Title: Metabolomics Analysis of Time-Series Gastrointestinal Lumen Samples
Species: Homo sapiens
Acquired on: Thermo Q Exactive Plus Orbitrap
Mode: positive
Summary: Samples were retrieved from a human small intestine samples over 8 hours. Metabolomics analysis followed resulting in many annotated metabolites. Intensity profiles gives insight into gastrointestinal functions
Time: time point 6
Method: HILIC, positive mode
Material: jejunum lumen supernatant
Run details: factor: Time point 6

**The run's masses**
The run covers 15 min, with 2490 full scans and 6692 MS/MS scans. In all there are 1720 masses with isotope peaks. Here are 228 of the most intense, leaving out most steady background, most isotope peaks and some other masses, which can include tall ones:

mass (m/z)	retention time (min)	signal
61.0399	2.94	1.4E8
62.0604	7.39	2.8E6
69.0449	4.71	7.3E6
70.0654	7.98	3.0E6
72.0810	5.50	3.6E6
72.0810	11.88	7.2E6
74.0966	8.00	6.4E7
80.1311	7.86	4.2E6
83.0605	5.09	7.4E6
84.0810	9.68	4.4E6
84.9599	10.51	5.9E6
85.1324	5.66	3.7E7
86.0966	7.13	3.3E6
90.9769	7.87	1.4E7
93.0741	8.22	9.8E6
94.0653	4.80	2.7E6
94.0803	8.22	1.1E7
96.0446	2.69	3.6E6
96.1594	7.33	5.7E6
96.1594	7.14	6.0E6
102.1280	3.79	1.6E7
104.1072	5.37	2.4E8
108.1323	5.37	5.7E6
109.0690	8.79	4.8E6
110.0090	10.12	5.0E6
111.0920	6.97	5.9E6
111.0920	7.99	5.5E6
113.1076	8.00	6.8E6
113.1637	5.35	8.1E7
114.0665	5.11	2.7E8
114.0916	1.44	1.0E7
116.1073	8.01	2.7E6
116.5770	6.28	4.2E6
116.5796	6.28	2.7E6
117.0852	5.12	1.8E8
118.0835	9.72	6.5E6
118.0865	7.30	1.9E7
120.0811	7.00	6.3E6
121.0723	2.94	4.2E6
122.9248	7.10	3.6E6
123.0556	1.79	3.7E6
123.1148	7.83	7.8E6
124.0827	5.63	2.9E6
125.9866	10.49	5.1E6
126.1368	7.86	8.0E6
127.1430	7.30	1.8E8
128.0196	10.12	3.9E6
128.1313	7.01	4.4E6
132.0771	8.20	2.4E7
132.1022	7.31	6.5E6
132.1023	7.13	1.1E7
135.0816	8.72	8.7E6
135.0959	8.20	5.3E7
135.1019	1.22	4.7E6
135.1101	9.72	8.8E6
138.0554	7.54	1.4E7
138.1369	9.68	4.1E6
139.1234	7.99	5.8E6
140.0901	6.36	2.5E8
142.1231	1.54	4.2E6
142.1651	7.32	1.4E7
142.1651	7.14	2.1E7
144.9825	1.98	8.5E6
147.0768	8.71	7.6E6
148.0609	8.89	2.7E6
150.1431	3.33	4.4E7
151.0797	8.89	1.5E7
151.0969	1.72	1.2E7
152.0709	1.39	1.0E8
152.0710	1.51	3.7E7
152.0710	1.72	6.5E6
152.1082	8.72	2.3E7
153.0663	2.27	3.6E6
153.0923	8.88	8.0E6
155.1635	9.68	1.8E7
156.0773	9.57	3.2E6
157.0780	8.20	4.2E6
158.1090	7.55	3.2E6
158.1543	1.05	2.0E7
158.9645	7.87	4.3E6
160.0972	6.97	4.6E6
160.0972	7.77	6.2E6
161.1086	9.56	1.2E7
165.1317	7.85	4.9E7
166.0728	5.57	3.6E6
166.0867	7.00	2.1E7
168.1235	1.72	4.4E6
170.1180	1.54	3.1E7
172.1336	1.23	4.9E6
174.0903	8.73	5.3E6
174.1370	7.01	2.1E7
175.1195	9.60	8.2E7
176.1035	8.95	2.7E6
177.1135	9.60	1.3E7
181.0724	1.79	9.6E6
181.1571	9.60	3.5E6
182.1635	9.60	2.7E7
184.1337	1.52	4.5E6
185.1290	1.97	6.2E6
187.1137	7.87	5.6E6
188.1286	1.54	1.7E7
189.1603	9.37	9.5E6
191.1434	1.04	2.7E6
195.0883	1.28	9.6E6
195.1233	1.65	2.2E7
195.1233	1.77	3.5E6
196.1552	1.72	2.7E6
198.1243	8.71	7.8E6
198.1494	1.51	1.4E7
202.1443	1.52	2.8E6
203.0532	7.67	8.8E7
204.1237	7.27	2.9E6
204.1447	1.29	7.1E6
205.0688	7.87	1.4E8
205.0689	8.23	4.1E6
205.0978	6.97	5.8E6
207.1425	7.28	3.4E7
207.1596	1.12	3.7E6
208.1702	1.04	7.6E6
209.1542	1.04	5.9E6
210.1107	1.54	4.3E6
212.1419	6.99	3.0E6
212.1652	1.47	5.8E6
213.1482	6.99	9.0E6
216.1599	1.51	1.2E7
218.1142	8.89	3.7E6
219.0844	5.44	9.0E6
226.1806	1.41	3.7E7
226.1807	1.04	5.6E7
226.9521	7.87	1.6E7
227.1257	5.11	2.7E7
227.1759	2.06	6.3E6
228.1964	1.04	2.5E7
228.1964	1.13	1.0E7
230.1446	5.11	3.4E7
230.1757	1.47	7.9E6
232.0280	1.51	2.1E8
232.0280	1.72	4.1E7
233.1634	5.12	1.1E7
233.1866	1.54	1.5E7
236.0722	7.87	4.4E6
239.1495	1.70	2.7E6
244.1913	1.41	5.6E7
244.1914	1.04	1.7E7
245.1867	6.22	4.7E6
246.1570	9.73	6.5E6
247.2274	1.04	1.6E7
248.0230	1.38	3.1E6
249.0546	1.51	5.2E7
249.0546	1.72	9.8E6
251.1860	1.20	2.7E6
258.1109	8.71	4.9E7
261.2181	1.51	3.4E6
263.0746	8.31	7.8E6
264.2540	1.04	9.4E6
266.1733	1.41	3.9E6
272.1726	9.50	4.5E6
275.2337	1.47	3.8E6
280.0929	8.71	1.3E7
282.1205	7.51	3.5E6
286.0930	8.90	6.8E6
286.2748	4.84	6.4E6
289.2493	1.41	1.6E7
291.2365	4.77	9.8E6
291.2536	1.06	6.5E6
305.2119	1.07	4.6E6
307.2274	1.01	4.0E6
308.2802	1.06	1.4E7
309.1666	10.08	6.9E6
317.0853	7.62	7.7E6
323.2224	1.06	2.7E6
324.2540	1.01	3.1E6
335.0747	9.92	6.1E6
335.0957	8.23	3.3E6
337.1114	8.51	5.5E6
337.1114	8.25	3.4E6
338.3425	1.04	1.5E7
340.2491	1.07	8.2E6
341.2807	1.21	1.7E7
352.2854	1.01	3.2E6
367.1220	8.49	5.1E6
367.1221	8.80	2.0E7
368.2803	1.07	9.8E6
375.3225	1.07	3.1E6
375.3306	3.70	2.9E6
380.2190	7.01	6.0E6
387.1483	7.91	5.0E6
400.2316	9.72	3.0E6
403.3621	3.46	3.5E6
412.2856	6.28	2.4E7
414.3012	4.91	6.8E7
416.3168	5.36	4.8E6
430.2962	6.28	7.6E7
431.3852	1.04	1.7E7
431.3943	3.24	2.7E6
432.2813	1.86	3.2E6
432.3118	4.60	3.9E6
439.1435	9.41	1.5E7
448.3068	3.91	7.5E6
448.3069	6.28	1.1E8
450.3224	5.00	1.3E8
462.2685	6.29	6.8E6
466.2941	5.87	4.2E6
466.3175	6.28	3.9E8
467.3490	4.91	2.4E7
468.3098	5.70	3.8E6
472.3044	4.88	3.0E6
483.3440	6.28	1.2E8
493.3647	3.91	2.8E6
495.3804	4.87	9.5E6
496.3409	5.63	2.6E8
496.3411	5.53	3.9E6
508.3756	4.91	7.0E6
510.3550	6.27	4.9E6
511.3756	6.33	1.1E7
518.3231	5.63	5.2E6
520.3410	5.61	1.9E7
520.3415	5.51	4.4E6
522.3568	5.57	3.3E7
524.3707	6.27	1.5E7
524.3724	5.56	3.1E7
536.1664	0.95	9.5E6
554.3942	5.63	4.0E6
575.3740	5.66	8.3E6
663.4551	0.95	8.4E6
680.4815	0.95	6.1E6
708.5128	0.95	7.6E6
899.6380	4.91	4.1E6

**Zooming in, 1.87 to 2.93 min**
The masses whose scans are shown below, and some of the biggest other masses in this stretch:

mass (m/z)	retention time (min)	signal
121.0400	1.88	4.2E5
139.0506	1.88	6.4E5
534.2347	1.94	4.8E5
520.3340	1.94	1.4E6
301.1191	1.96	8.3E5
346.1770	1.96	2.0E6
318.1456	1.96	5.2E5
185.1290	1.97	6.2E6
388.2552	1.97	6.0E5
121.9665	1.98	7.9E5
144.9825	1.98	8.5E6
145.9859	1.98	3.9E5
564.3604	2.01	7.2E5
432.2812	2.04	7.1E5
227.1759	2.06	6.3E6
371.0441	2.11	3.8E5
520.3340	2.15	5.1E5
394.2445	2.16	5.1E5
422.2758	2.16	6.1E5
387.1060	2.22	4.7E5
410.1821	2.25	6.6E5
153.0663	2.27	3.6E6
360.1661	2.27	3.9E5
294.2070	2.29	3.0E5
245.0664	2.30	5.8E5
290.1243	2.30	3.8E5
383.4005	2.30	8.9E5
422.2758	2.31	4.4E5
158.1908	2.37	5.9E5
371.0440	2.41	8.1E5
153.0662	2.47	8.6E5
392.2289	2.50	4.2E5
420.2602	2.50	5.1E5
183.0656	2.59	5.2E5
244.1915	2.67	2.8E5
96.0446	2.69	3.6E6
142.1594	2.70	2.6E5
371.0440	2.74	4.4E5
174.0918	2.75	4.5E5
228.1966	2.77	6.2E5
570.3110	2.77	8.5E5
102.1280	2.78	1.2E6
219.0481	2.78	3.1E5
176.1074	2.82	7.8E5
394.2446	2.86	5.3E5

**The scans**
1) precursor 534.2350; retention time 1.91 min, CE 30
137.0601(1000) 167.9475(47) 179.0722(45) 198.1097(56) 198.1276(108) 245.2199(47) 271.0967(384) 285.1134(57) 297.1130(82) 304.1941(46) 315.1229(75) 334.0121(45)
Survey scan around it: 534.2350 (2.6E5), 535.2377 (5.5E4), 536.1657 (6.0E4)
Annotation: Likely formula C27H32O10 ([M+NH4]+, ion C27H36NO10+). Confidence 0.93. Class: Dibenzylbutane lignans.
Peak assignments: 315.1229: C18H19O5+; 297.1130: C18H17O4+; 285.1134: C17H17O4+; 271.0967: C16H15O4+; 198.1276: C14H16N+; 137.0601: C8H9O2+
Candidates for C27H32O10 [M+NH4]+, with the chance of each: 44% COc1cc(C(O)C(CO)Oc2ccc(C(O)C(CO)c3ccc(O)c(OC)c3)cc2OC)ccc1O; 6% COc1cc(C(O)C(CO)Oc2ccc(C(O)C(CO)Oc3ccccc3OC)cc2OC)ccc1O; 50% none of these

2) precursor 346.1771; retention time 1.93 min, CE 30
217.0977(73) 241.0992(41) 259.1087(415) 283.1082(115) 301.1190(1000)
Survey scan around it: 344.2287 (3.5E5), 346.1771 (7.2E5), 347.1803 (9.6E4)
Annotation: Best ion formula, uncertain: C18H24N3O4+. Confidence 0.79.
Peak assignments: 301.1190: C16H17N2O4+ (C2H7N lost); 283.1082: C16H15N2O3+; 259.1087: C14H15N2O3+ (C4H9NO lost); 217.0977: C12H13N2O2+

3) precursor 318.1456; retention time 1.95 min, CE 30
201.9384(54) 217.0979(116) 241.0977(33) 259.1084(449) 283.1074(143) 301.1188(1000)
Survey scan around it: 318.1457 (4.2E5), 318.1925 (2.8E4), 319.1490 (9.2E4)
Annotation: Ion formula C16H20N3O4+; adduct and structure open. Confidence 1.00. Class: Benzene and substituted derivatives.
Peak assignments: 301.1188: C16H17N2O4+ (NH3 lost); 259.1084: C14H15N2O3+ (C2H5NO lost); 217.0979: C12H13N2O2+

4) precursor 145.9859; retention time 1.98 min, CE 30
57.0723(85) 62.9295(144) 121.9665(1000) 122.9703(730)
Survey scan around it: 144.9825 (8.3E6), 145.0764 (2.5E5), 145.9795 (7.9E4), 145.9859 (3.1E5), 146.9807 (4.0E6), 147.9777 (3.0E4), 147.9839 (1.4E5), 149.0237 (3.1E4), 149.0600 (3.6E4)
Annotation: Reads as inorganic or metal-containing ion. Confidence 0.80.

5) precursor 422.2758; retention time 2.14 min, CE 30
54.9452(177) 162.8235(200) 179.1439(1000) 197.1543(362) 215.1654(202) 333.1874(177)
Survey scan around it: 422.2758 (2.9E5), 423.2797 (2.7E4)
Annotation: Formula candidates: C20H40NO8+, score 0.46.

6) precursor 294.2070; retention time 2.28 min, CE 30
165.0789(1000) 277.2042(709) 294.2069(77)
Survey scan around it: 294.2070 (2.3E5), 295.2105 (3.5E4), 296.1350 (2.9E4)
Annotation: Likely formula C17H27NO3 ([M+H]+, ion C17H28NO3+). Confidence 0.89.
Peak assignments: 294.2069: C17H28NO3+ (precursor); 277.2042: C17H27NO2+•; 165.0789: C9H11NO2+•

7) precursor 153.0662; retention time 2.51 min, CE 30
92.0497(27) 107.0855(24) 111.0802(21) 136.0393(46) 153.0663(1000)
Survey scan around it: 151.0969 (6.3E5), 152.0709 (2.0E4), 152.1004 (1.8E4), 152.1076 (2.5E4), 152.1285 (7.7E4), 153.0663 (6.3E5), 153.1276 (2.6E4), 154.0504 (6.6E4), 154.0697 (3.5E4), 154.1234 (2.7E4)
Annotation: Likely N1-Methyl-4-pyridone-3-carboxamide, Cn1ccc(=O)c(C(N)=O)c1 (C7H8N2O2, [M+H]+). Confidence 0.75. Class: Pyridines and derivatives.
Peak assignments: 153.0663: C7H9N2O2+ (precursor); 136.0393: C7H6NO2+ (NH3 lost); 92.0497: C6H6N+ (CH3NO2 lost)
Candidates for C7H8N2O2 [M+H]+, with the chance of each: 75% N1-Methyl-4-pyridone-3-carboxamide, Cn1ccc(=O)c(C(N)=O)c1; 8% 3,4-Diaminobenzoic acid, Nc1ccc(C(=O)O)cc1N; 5% 4-Hydrazinobenzoic acid, NNc1ccc(C(=O)O)cc1; 12% none of these

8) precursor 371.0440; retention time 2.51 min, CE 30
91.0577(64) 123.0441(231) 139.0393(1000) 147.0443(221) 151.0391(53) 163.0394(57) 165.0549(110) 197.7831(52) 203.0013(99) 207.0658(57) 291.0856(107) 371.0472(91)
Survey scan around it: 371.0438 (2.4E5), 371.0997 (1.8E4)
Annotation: Likely formula C15H14O9S ([M+H]+, ion C15H15O9S+). Confidence 0.99. Class: Flavonoids.
Peak assignments: 371.0472: C15H15O9S+ (precursor); 207.0658: C11H11O4+; 203.0013: C7H7O5S+; 165.0549: C9H9O3+; 163.0394: C9H7O3+; 151.0391: C8H7O3+; 147.0443: C9H7O2+; 139.0393: C7H7O3+; 123.0441: C7H7O2+
Candidates for C15H14O9S [M+H]+, with the chance of each: 6% Catechin 3'-sulfate, O=S(=O)(O)Oc1cc(C2Oc3cc(O)cc(O)c3CC2O)ccc1O; 4% Catechin 4'-sulfate, O=S(=O)(O)Oc1ccc(C2Oc3cc(O)cc(O)c3CC2O)cc1O; 90% none of these

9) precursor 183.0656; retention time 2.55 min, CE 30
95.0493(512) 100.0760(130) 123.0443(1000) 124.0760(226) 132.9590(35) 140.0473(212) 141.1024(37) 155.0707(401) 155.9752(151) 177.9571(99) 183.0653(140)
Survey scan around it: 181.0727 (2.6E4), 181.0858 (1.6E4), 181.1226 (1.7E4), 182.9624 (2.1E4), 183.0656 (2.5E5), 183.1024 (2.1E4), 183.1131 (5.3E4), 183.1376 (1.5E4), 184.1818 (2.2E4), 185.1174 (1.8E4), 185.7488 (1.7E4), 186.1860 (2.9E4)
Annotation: Likely Syringaldehyde, COc1cc(C=O)cc(OC)c1O (C9H10O4, [M+H]+). Confidence 0.79. Class: Phenols.
Peak assignments: 183.0653: C9H11O4+ (precursor); 155.0707: C8H11O3+ (CO lost); 140.0473: C7H8O3+•; 123.0443: C7H7O2+ (C2H4O2 lost); 95.0493: C6H7O+ (C3H4O3 lost)
Candidates for C9H10O4 [M+H]+, with the chance of each: 79% Syringaldehyde, COc1cc(C=O)cc(OC)c1O; 21% none of these

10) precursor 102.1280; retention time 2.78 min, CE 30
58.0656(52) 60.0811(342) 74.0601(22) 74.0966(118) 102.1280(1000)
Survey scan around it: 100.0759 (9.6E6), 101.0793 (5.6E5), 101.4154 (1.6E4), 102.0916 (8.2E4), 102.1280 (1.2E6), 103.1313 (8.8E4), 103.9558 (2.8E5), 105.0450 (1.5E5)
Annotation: Ion formula C6H16N+; adduct and structure open. Confidence 1.00. Class: Organonitrogen compounds.
Peak assignments: 102.1280: C6H16N+ (precursor); 74.0966: C4H12N+ (C2H4 lost); 60.0811: C3H10N+ (C3H6 lost); 58.0656: C3H8N+ (C3H8 lost)

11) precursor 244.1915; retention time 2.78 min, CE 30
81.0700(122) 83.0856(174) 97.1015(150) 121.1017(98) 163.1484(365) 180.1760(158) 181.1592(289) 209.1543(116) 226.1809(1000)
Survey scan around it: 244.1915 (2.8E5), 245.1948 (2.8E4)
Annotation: Ion formula C13H26NO3+; adduct and structure open. Confidence 1.00. Class: Fatty Acyls.
Peak assignments: 226.1809: C13H24NO2+ (H2O lost); 209.1543: C13H21O2+ (H2O + NH3 lost); 181.1592: C12H21O+ (CH5NO2 lost); 180.1760: C12H22N+ (CH2O2 + H2O lost); 163.1484: C12H19+; 121.1017: C9H13+; 97.1015: C7H13+; 83.0856: C6H11+; 81.0700: C6H9+

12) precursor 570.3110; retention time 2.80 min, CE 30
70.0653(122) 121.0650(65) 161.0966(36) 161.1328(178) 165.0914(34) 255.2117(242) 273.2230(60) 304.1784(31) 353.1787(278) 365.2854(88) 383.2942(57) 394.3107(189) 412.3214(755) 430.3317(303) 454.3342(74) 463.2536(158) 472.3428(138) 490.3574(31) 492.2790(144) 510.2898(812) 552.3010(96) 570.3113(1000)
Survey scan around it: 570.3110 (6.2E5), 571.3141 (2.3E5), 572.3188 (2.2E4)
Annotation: Likely formula C29H47NO8S ([M+H]+, ion C29H48NO8S+). Confidence 0.96. Class: Steroids and steroid derivatives.
Peak assignments: 570.3113: C29H48NO8S+ (precursor); 552.3010: C29H46NO7S+ (H2O lost); 510.2898: C27H44NO6S+ (C2H4O2 lost); 492.2790: C27H42NO5S+ (C2H6O3 lost); 472.3428: C29H46NO4+ (H2O4S lost); 463.2536: C26H39O5S+; 430.3317: C27H44NO3+; 412.3214: C27H42NO2+; 394.3107: C27H40NO+; 365.2854: C26H37O+; 353.1787: C19H29O4S+; 273.2230: C19H29O+; 255.2117: C19H27+; 165.0914: C10H13O2+; 161.1328: C12H17+; 161.0966: C11H13O+; 121.0650: C8H9O+; 70.0653: C4H8N+

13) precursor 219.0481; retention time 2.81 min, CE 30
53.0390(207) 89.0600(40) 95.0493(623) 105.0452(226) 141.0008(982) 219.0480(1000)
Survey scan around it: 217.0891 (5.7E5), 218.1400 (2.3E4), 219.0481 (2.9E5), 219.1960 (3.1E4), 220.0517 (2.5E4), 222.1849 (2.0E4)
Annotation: Likely formula C12H10O2S ([M+H]+, ion C12H11O2S+). Confidence 1.00. Class: Benzene and substituted derivatives.
Peak assignments: 219.0480: C12H11O2S+ (precursor); 141.0008: C6H5O2S+ (C6H6 lost); 95.0493: C6H7O+; 53.0390: C4H5+
Candidates for C12H10O2S [M+H]+, with the chance of each: 45% Diphenylsulfone, O=S(=O)(c1ccccc1)c1ccccc1; 55% none of these

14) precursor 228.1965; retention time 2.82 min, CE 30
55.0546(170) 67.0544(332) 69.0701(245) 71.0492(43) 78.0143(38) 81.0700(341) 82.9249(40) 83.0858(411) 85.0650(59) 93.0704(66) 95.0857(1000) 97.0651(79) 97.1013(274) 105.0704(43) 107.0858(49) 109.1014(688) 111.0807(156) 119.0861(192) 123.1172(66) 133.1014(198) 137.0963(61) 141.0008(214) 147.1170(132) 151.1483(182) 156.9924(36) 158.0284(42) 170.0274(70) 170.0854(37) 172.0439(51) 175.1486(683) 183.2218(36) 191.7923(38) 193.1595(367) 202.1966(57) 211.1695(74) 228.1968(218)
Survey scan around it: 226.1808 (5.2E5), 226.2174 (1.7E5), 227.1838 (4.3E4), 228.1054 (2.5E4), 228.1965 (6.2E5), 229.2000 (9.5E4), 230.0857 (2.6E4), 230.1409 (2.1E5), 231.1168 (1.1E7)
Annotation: Ion formula C13H26NO2+; adduct and structure open. Confidence 1.00. Class: Fatty Acyls.
Peak assignments: 228.1968: C13H26NO2+ (precursor); 211.1695: C13H23O2+ (NH3 lost); 193.1595: C13H21O+ (H2O + NH3 lost); 175.1486: C13H19+ (2 H2O + NH3 lost); 151.1483: C11H19+ (C2H7NO2 lost); 147.1170: C11H15+; 133.1014: C10H13+; 123.1172: C9H15+; 119.0861: C9H11+; 111.0807: C7H11O+; 109.1014: C8H13+; 107.0858: C8H11+; 105.0704: C8H9+; 97.1013: C7H13+; 97.0651: C6H9O+; 95.0857: C7H11+; 93.0704: C7H9+; 85.0650: C5H9O+; 83.0858: C6H11+; 81.0700: C6H9+; 71.0492: C4H7O+; 69.0701: C5H9+; 67.0544: C5H7+; 55.0546: C4H7+

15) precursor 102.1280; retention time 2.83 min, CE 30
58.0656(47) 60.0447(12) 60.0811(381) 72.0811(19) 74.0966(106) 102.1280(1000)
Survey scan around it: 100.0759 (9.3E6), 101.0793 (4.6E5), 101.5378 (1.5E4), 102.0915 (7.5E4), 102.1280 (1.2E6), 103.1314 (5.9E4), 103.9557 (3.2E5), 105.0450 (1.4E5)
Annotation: Ion formula C6H16N+; adduct and structure open. Confidence 1.00. Class: Organonitrogen compounds.
Peak assignments: 102.1280: C6H16N+ (precursor); 74.0966: C4H12N+ (C2H4 lost); 72.0811: C4H10N+ (C2H6 lost); 60.0811: C3H10N+ (C3H6 lost); 58.0656: C3H8N+ (C3H8 lost)

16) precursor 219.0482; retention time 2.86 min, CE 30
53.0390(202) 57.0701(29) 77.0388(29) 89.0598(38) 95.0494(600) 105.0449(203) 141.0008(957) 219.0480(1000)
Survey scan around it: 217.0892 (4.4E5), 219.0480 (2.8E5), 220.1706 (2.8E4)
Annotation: Ion formula C12H11O2S+; adduct and structure open. Confidence 1.00. Class: Benzene and substituted derivatives.
Peak assignments: 219.0480: C12H11O2S+ (precursor); 141.0008: C6H5O2S+ (C6H6 lost); 95.0494: C6H7O+; 53.0390: C4H5+

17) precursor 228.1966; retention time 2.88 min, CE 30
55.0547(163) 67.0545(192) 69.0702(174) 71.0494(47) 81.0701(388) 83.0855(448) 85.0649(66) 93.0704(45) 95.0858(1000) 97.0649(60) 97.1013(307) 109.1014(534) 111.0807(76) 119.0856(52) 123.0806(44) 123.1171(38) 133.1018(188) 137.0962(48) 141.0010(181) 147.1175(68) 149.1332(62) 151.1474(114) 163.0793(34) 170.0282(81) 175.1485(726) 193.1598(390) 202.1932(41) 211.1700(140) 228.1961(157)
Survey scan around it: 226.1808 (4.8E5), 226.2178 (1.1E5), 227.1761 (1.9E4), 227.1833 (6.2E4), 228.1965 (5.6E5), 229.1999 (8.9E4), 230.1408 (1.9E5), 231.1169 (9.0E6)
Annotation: Ion formula C13H26NO2+; adduct and structure open. Confidence 1.00. Class: Fatty Acyls.
Peak assignments: 228.1961: C13H26NO2+ (precursor); 211.1700: C13H23O2+ (NH3 lost); 193.1598: C13H21O+ (H2O + NH3 lost); 175.1485: C13H19+ (2 H2O + NH3 lost); 149.1332: C11H17+; 147.1175: C11H15+; 133.1018: C10H13+; 123.0806: C8H11O+; 119.0856: C9H11+; 111.0807: C7H11O+; 109.1014: C8H13+; 97.1013: C7H13+; 97.0649: C6H9O+; 95.0858: C7H11+; 93.0704: C7H9+; 85.0649: C5H9O+; 83.0855: C6H11+; 81.0701: C6H9+; 71.0494: C4H7O+; 69.0702: C5H9+; 67.0545: C5H7+; 55.0547: C4H7+

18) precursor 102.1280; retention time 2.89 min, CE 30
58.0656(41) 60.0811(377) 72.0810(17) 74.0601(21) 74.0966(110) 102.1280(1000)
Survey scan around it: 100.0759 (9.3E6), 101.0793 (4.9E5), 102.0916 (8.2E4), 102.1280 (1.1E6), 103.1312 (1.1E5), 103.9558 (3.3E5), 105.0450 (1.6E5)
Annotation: Ion formula C6H16N+; adduct and structure open. Confidence 1.00. Class: Organonitrogen compounds.
Peak assignments: 102.1280: C6H16N+ (precursor); 74.0966: C4H12N+ (C2H4 lost); 72.0810: C4H10N+ (C2H6 lost); 60.0811: C3H10N+ (C3H6 lost); 58.0656: C3H8N+ (C3H8 lost)

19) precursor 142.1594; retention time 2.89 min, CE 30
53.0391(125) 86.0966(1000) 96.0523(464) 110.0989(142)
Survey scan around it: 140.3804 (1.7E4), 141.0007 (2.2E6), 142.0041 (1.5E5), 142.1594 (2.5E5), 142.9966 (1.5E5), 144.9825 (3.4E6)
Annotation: Ion formula C9H20N+; adduct and structure open. Confidence 1.00.
Peak assignments: 86.0966: C5H12N+ (C4H8 lost); 53.0391: C4H5+

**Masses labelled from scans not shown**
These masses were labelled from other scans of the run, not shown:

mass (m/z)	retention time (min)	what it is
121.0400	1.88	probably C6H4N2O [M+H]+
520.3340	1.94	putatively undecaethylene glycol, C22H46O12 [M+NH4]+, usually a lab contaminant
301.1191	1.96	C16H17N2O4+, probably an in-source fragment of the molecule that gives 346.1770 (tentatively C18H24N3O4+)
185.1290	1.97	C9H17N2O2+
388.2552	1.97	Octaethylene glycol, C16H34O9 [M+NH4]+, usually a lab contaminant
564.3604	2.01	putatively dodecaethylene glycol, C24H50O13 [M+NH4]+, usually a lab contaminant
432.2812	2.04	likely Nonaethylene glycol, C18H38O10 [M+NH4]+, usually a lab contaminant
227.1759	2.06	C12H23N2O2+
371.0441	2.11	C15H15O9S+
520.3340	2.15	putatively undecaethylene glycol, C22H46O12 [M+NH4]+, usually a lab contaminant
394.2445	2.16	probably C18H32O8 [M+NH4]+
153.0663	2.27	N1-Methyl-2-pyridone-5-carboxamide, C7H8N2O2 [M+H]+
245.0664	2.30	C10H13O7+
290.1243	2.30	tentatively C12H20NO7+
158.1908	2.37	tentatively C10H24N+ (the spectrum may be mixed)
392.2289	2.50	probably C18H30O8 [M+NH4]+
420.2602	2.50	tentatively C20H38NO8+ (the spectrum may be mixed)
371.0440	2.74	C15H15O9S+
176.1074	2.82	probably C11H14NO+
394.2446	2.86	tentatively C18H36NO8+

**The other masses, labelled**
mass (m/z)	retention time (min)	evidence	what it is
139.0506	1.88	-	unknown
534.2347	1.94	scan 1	probably C27H32O10 [M+NH4]+
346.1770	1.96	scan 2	tentatively C18H24N3O4+
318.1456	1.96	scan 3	C16H20N3O4+
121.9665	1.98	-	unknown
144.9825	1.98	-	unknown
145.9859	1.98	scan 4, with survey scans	probably an isotope peak of 144.9825
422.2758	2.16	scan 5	unknown
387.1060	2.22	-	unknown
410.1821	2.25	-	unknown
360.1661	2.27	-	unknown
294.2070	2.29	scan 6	probably C17H27NO3 [M+H]+
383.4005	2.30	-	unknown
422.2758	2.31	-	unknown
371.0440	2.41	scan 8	probably C15H14O9S [M+H]+
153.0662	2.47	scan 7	likely N1-Methyl-4-pyridone-3-carboxamide, C7H8N2O2 [M+H]+
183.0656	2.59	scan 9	likely Syringaldehyde, C9H10O4 [M+H]+
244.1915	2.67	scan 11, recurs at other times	C13H26NO3+ (perhaps background, or a peak's tail)
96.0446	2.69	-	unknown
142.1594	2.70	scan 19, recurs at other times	C9H20N+ (perhaps background, or a peak's tail)
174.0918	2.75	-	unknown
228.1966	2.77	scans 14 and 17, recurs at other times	C13H26NO2+ (perhaps background, or a peak's tail)
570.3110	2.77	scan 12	probably C29H47NO8S [M+H]+
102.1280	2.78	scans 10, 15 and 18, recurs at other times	C6H16N+ (perhaps background, or a peak's tail)
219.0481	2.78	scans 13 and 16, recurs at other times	probably C12H10O2S [M+H]+ (perhaps background, or a peak's tail)